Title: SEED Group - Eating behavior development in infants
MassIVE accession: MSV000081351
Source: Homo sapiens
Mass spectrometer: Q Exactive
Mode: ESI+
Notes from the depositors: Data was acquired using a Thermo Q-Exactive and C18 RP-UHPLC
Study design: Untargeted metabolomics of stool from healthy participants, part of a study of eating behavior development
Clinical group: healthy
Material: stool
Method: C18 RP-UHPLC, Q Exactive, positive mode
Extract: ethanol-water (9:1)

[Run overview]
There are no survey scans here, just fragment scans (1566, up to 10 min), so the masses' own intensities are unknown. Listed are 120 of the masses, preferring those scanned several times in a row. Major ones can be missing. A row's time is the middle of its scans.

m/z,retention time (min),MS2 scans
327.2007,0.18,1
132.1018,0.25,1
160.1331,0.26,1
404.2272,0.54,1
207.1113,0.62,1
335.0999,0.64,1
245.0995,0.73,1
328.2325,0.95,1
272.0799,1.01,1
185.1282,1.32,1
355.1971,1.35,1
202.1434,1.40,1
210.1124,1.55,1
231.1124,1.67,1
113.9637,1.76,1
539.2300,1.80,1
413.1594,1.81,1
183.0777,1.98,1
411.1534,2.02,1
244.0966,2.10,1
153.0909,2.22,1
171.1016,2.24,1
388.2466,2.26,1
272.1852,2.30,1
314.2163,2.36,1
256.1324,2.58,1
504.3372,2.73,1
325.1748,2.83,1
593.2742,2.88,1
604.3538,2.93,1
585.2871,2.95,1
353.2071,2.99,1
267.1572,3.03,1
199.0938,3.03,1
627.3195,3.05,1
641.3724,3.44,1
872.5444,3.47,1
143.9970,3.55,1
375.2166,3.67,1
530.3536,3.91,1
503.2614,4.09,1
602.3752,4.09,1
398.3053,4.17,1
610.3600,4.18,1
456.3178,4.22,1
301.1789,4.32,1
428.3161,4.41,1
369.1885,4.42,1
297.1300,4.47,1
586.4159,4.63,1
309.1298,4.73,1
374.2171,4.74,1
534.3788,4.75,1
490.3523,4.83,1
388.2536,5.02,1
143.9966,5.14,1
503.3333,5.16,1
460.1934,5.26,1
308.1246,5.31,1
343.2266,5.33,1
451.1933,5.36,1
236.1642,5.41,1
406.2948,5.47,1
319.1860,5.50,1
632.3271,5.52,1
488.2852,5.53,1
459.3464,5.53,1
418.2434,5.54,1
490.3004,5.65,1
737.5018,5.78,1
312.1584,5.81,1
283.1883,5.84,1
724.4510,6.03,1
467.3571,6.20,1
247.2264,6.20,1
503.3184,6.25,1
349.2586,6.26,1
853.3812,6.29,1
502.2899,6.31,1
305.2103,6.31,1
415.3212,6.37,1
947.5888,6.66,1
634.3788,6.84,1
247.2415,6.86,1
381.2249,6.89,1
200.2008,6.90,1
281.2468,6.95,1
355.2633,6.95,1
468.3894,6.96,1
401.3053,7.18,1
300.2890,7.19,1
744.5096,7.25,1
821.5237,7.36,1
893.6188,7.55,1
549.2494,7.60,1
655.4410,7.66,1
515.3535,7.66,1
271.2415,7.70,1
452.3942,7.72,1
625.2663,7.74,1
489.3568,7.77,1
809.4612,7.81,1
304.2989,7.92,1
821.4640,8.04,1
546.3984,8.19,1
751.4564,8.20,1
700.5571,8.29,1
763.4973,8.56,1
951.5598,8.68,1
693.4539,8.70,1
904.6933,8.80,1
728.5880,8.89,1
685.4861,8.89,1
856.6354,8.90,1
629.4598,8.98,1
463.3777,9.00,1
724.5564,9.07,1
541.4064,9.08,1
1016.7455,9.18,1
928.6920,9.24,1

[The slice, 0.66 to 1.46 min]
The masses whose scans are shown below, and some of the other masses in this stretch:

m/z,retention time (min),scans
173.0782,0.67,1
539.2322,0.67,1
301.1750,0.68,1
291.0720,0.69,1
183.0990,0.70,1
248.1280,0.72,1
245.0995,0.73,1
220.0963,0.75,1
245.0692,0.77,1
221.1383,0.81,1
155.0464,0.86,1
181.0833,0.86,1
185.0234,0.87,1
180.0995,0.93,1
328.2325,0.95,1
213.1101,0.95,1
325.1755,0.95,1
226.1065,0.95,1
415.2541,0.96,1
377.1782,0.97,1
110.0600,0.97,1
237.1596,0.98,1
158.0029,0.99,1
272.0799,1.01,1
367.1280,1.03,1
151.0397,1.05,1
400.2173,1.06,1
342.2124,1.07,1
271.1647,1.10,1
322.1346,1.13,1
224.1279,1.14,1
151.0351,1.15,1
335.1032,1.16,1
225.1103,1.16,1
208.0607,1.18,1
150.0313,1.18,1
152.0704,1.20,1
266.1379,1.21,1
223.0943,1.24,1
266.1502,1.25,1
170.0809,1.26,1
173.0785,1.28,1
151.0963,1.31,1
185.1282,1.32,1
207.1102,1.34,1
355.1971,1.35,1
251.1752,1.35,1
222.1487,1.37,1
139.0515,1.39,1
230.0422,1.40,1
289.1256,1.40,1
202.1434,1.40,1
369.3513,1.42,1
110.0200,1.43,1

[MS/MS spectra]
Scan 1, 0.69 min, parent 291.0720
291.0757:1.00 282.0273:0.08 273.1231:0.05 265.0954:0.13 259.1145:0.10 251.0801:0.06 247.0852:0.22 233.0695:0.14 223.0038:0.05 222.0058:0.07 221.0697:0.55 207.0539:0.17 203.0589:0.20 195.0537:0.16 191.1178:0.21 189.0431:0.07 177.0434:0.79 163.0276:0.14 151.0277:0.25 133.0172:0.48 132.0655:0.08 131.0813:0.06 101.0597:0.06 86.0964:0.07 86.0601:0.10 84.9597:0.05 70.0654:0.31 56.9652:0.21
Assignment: Reads as calcium adduct ion (CaC8H20O7Na+). Confidence 0.58.

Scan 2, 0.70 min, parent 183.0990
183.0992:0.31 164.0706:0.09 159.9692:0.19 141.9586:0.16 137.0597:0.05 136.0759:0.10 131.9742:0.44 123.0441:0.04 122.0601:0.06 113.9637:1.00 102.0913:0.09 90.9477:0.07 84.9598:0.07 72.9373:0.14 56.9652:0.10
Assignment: Reads as inorganic or metal-containing ion. This scan alone may not settle the call. Confidence 0.78.

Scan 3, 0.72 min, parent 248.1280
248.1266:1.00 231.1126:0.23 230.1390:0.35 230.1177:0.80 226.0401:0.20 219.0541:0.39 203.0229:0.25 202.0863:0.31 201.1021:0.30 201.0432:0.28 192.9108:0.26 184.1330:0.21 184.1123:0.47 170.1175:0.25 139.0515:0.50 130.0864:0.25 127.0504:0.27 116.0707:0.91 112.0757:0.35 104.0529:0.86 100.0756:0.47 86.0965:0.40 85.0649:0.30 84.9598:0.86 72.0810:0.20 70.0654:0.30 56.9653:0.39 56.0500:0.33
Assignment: Likely formula C14H17NO3 ([M+H]+, ion C14H18NO3+).

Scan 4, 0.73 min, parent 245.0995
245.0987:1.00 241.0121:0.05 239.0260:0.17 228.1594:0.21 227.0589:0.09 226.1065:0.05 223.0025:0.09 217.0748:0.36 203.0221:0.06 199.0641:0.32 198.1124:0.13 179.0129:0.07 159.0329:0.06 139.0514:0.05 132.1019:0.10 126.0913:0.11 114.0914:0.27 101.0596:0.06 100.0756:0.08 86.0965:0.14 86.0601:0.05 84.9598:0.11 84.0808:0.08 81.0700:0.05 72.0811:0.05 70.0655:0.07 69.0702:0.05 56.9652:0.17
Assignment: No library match. No confident formula. Low-mass fragments fit 86.0965 C5H12N+, 86.0601 C4H8NO+, 84.0808 C5H10N+, 81.0700 C6H9+, 72.0811 C4H10N+, 70.0655 C4H8N+, 69.0702 C5H9+.

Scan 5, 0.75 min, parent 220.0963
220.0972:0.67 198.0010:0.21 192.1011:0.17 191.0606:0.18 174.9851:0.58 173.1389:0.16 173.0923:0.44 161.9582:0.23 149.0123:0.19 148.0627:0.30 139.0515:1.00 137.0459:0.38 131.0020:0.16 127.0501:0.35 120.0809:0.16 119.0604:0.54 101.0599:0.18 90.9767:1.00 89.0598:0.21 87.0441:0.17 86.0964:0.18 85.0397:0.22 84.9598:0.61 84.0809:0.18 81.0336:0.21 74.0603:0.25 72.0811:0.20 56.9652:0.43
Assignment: Tentative composition C12H14NO3+. This scan alone may not settle the call.

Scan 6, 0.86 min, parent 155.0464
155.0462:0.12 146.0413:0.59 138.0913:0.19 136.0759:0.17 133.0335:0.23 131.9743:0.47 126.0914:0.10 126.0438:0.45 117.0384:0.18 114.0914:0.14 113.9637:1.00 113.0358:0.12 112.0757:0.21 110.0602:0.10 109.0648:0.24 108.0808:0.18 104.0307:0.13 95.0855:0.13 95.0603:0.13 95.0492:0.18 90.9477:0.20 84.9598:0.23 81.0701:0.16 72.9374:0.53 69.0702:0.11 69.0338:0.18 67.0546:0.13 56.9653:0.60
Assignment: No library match. No confident formula. Precursor loses C2H2O to 113.0358. Low-mass fragments fit 95.0603 C5H7N2+, 69.0338 C4H5O+, 67.0546 C5H7+.

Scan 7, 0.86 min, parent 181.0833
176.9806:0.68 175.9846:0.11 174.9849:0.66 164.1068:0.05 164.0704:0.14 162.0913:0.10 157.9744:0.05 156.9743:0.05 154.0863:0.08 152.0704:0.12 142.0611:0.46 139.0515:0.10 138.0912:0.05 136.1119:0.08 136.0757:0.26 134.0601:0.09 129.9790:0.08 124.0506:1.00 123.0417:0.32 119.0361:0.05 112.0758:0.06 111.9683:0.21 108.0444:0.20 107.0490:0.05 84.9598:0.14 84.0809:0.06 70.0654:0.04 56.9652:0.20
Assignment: Tentative composition C8H14NaO3+. This ion alone may not settle the call.

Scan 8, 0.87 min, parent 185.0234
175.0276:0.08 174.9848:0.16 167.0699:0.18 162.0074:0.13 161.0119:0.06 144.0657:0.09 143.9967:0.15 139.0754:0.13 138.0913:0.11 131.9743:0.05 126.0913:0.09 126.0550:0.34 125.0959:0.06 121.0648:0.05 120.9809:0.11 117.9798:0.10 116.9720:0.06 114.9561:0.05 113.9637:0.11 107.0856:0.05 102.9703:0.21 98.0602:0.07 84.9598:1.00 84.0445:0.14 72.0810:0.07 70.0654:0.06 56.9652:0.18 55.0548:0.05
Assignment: Reads as calcium adduct ion (CaC5H9N2O3+). This scan alone may not settle the call. Confidence 0.91.

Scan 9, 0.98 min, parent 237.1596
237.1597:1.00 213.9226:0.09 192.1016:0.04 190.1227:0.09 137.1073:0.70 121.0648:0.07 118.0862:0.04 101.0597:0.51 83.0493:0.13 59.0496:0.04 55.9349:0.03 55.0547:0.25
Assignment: Ion formula C13H21N2O2+; adduct and structure open. Confidence 0.98.
Annotated peaks:
m/z 55.0547 C4H7+
m/z 59.0496 C3H7O+
m/z 83.0493 C5H7O+
m/z 101.0597 C5H9O2+
m/z 118.0862 C5H12NO2+
m/z 121.0648 C8H9O+
m/z 137.1073 C8H13N2+
m/z 190.1227 C12H16NO+ loss of CH5NO
m/z 192.1016 C11H14NO2+ loss of C2H7N
m/z 237.1597 C13H21N2O2+ (precursor)

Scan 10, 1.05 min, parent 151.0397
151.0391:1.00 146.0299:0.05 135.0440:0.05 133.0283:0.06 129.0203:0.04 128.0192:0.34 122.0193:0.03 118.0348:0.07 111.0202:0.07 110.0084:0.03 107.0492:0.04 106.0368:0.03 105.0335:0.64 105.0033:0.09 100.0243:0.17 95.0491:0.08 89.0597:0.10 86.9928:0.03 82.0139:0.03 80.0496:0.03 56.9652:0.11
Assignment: Tentative composition C8H7O3+. May be an in-source fragment.

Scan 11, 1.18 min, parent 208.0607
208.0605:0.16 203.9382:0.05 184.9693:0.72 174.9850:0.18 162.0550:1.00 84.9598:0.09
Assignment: Likely formula C10H9NO4 ([M+H]+, ion C10H10NO4+). Confidence 0.95.
Candidates for C10H9NO4 [M+H]+, with the chance of each:
2-(6-hydroxy-2-oxo-1,3-dihydroindol-3-yl)acetic acid, O=C(O)CC1C(=O)Nc2cc(O)ccc21, p=0.15
2-(5-hydroxy-2-oxo-1,3-dihydroindol-3-yl)acetic acid, O=C(O)CC1C(=O)Nc2ccc(O)cc21 (in silico), p=0.07
2-(7-hydroxy-2-oxo-1,3-dihydroindol-3-yl)acetic acid, O=C(O)CC1C(=O)Nc2c(O)cccc21, p=0.04
none of these, p=0.74
Annotated peaks:
m/z 162.0550 C9H8NO2+ loss of CH2O2
m/z 208.0605 C10H10NO4+ (precursor)

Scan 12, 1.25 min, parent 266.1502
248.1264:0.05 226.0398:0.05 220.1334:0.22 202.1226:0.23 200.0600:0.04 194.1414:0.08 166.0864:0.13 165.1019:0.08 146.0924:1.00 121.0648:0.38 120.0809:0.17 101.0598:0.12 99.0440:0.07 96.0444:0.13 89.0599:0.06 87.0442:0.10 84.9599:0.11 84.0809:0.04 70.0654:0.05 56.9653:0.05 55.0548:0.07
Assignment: Likely formula C13H19N3O3 ([M+H]+, ion C13H20N3O3+). Confidence 0.83.
Annotated peaks:
m/z 55.0548 C4H7+
m/z 70.0654 C4H8N+
m/z 84.0809 C5H10N+
m/z 87.0442 C4H7O2+
m/z 96.0444 C5H6NO+
m/z 99.0440 C5H7O2+
m/z 101.0598 C5H9O2+
m/z 120.0809 C8H10N+
m/z 121.0648 C8H9O+
m/z 146.0924 C5H12N3O2+
m/z 165.1019 C9H13N2O+
m/z 166.0864 C9H12NO2+

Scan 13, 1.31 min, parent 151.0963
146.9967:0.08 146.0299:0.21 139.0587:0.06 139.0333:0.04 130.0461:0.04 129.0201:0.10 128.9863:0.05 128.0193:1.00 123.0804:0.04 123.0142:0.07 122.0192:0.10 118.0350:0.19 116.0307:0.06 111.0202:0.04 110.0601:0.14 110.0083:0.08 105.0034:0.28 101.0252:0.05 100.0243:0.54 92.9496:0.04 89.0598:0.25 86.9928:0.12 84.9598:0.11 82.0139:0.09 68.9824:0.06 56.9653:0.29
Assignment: Likely formula C6H14O4 ([M+H]+, ion C6H15O4+). Much of the strong signal is not assigned to this ion.

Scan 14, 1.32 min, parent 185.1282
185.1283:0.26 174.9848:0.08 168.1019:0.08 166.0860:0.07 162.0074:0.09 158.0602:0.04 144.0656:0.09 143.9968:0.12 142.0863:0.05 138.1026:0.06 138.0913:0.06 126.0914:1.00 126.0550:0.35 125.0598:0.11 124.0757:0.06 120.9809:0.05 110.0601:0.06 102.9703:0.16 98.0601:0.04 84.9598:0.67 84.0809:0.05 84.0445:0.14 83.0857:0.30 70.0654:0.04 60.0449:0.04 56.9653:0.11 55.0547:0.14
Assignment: Tentative composition C9H17N2O2+. This ion alone may not settle the call. Confidence 0.81.
Annotated peaks:
m/z 55.0547 C4H7+
m/z 60.0449 C2H6NO+
m/z 70.0654 C4H8N+
m/z 83.0857 C6H11+
m/z 84.0445 C4H6NO+
m/z 84.0809 C5H10N+
m/z 98.0601 C5H8NO+ loss of C4H9NO
m/z 110.0601 C6H8NO+ loss of C3H9NO
m/z 124.0757 C7H10NO+ loss of C2H7NO
m/z 125.0598 C7H9O2+ loss of C2H8N2
m/z 126.0550 C6H8NO2+ loss of C3H9N
m/z 126.0914 C7H12NO+ loss of C2H5NO
m/z 138.0913 C8H12NO+ loss of CH5NO
m/z 142.0863 C7H12NO2+ loss of C2H5N
m/z 168.1019 C9H14NO2+ loss of NH3
m/z 185.1283 C9H17N2O2+ (precursor)

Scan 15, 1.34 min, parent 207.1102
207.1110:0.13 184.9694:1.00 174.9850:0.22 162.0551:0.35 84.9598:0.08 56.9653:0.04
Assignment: Tentative composition C9H16N2NaO2+. This ion alone may not settle the call. Much of the strong signal is not assigned to this ion.

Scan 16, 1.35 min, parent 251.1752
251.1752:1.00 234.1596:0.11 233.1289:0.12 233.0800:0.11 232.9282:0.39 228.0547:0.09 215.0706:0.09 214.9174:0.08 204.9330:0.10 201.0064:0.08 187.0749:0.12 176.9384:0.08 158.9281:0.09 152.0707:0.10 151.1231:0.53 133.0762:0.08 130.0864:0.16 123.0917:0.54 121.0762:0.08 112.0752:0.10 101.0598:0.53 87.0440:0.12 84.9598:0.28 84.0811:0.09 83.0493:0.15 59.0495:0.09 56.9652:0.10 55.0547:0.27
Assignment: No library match. Tentative formulas, best first: C14H23N2O2+, score 0.23. Low-mass fragments fit 152.0707 C8H10NO2+, 151.1231 C9H15N2+, 130.0864 C6H12NO2+, 123.0917 C7H11N2+, 121.0762 C7H9N2+, 101.0598 C5H9O2+, 87.0440 C4H7O2+, 84.0811 C5H10N+, 83.0493 C5H7O+, 59.0495 C3H7O+, 55.0547 C4H7+.

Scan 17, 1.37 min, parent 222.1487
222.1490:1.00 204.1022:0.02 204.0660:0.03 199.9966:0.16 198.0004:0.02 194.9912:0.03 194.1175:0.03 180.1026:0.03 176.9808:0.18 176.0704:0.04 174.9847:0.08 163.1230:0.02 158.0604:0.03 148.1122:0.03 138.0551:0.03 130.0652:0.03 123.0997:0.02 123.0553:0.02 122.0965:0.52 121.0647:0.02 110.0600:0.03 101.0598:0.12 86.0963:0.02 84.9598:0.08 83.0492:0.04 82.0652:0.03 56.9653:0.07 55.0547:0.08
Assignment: Tentative composition C13H20NO2+. Confidence 0.81.
Annotated peaks:
m/z 55.0547 C4H7+
m/z 82.0652 C5H8N+
m/z 83.0492 C5H7O+
m/z 86.0963 C5H12N+
m/z 101.0598 C5H9O2+
m/z 110.0600 C6H8NO+
m/z 121.0647 C8H9O+
m/z 122.0965 C8H12N+
m/z 138.0551 C7H8NO2+ loss of C6H12
m/z 148.1122 C10H14N+ loss of C3H6O2
m/z 180.1026 C10H14NO2+ loss of C3H6
m/z 194.1175 C11H16NO2+ loss of C2H4
m/z 222.1490 C13H20NO2+ (precursor)

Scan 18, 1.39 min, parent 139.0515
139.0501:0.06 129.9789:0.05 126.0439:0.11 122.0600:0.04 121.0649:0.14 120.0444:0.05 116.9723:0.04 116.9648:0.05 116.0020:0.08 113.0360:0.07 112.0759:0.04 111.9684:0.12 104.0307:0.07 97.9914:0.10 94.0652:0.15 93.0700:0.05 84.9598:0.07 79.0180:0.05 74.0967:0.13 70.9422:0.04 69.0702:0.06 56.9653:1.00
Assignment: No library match. No confident formula. Low-mass fragments fit 79.0180 C5H3O+.

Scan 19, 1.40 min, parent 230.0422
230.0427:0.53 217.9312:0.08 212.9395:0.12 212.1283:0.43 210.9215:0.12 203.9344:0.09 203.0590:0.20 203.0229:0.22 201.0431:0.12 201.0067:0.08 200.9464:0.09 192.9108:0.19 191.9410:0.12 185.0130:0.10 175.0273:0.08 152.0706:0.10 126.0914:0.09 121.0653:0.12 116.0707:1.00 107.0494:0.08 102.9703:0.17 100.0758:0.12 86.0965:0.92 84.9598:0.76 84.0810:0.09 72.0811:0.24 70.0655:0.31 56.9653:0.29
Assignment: Ion formula C10H9NNaO4+; adduct and structure open. This ion alone may not settle the call. Much of the strong signal is not assigned to this ion.

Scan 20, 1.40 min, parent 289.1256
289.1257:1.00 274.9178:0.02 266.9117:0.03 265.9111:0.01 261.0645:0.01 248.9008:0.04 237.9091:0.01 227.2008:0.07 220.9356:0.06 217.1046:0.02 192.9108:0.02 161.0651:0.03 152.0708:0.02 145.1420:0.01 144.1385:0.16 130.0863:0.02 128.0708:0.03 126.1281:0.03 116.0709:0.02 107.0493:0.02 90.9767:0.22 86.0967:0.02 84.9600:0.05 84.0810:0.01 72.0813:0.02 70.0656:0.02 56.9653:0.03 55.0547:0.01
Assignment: Tentative composition C11H22NaO7+. This ion alone may not settle the call.

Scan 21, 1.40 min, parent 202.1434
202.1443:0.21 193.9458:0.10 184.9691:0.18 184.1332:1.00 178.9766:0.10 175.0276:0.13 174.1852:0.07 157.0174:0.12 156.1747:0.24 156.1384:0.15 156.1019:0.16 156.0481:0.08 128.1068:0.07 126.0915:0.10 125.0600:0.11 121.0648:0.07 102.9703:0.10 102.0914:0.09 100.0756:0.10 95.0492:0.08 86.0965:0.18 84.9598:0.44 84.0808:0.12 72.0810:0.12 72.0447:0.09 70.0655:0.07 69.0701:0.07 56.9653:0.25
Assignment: Likely formula C10H19NO3 ([M+H]+, ion C10H20NO3+). Confidence 0.85.
Annotated peaks:
m/z 69.0701 C5H9+
m/z 70.0655 C4H8N+
m/z 72.0447 C3H6NO+
m/z 72.0810 C4H10N+
m/z 84.0808 C5H10N+
m/z 86.0965 C5H12N+
m/z 95.0492 C6H7O+
m/z 100.0756 C5H10NO+
m/z 102.0914 C5H12NO+
m/z 121.0648 C8H9O+
m/z 125.0600 C7H9O2+
m/z 126.0915 C7H12NO+ loss of C3H8O2
m/z 128.1068 C7H14NO+ loss of C3H6O2
m/z 156.1019 C8H14NO2+ loss of C2H6O
m/z 156.1384 C9H18NO+ loss of CH2O2
m/z 184.1332 C10H18NO2+ loss of H2O
m/z 202.1443 C10H20NO3+ (precursor)

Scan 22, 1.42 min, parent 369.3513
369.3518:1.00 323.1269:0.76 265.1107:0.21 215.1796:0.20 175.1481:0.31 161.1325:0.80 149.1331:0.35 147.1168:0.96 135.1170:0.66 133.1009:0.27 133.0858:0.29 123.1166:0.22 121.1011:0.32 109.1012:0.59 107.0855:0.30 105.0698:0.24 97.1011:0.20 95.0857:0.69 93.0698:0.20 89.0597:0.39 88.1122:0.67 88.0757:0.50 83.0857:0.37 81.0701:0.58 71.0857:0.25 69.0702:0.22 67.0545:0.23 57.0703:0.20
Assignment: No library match. No confident formula. Low-mass fragments fit 161.1325 C12H17+, 149.1331 C11H17+, 147.1168 C11H15+, 135.1170 C10H15+, 123.1166 C9H15+, 109.1012 C8H13+, 107.0855 C8H11+, 105.0698 C8H9+, 97.1011 C7H13+, 95.0857 C7H11+, 93.0698 C7H9+, 89.0597 C4H9O2+, 88.1122 C5H14N+, 88.0757 C4H10NO+, 83.0857 C6H11+, 81.0701 C6H9+, 71.0857 C5H11+, 69.0702 C5H9+, 67.0545 C5H7+, 57.0703 C4H9+.

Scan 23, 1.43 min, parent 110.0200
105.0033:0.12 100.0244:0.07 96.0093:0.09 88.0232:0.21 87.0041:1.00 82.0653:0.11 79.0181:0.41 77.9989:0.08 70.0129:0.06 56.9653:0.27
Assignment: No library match. No confident formula.

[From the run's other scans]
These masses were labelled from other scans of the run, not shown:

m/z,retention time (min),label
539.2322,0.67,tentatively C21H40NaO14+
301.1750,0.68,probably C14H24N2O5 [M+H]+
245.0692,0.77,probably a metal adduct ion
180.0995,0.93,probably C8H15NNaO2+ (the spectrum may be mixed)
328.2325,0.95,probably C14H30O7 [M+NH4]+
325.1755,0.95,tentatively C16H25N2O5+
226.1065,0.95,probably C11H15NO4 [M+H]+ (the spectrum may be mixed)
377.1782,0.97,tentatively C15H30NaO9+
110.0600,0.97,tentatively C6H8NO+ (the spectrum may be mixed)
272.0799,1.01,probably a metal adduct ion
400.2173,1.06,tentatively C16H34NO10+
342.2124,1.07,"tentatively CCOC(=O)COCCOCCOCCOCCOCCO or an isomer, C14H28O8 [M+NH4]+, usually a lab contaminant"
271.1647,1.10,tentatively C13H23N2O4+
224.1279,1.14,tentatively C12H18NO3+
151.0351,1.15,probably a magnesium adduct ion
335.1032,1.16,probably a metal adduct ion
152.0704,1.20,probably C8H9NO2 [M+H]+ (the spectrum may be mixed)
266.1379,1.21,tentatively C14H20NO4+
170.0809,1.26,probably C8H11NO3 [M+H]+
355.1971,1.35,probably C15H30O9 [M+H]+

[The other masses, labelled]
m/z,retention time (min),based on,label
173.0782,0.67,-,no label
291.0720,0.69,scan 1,probably a calcium adduct ion
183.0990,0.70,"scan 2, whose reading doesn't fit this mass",no label
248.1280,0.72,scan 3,probably C14H17NO3 [M+H]+
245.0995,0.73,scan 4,no label
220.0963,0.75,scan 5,tentatively C12H14NO3+
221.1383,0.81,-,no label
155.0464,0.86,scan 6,no label
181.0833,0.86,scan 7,tentatively C8H14NaO3+
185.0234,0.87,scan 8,probably a calcium adduct ion
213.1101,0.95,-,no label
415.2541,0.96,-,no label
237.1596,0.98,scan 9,C13H21N2O2+
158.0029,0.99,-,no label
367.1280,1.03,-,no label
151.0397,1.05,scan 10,tentatively C8H7O3+
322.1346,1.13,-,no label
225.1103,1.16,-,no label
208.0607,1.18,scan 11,probably C10H9NO4 [M+H]+
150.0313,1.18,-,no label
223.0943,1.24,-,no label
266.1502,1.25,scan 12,probably C13H19N3O3 [M+H]+
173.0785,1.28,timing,probably [M+Na]+ of the molecule that gives 151.0963 (C6H14O4)
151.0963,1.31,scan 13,probably C6H14O4 [M+H]+ (the spectrum may be mixed)
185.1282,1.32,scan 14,tentatively C9H17N2O2+
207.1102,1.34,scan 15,tentatively C9H16N2NaO2+ (the spectrum may be mixed)
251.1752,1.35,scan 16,no label
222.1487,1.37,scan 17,tentatively C13H20NO2+
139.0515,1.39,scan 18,no label
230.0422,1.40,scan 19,probably C10H9NNaO4+ (the spectrum may be mixed)
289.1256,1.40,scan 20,tentatively C11H22NaO7+
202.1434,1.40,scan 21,probably C10H19NO3 [M+H]+
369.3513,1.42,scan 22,no label
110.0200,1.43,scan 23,no label

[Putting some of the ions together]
- At 1.31 min, 2 masses probably come from one molecule, C6H14O4: 151.0963 [M+H]+ and 173.0785 [M+Na]+.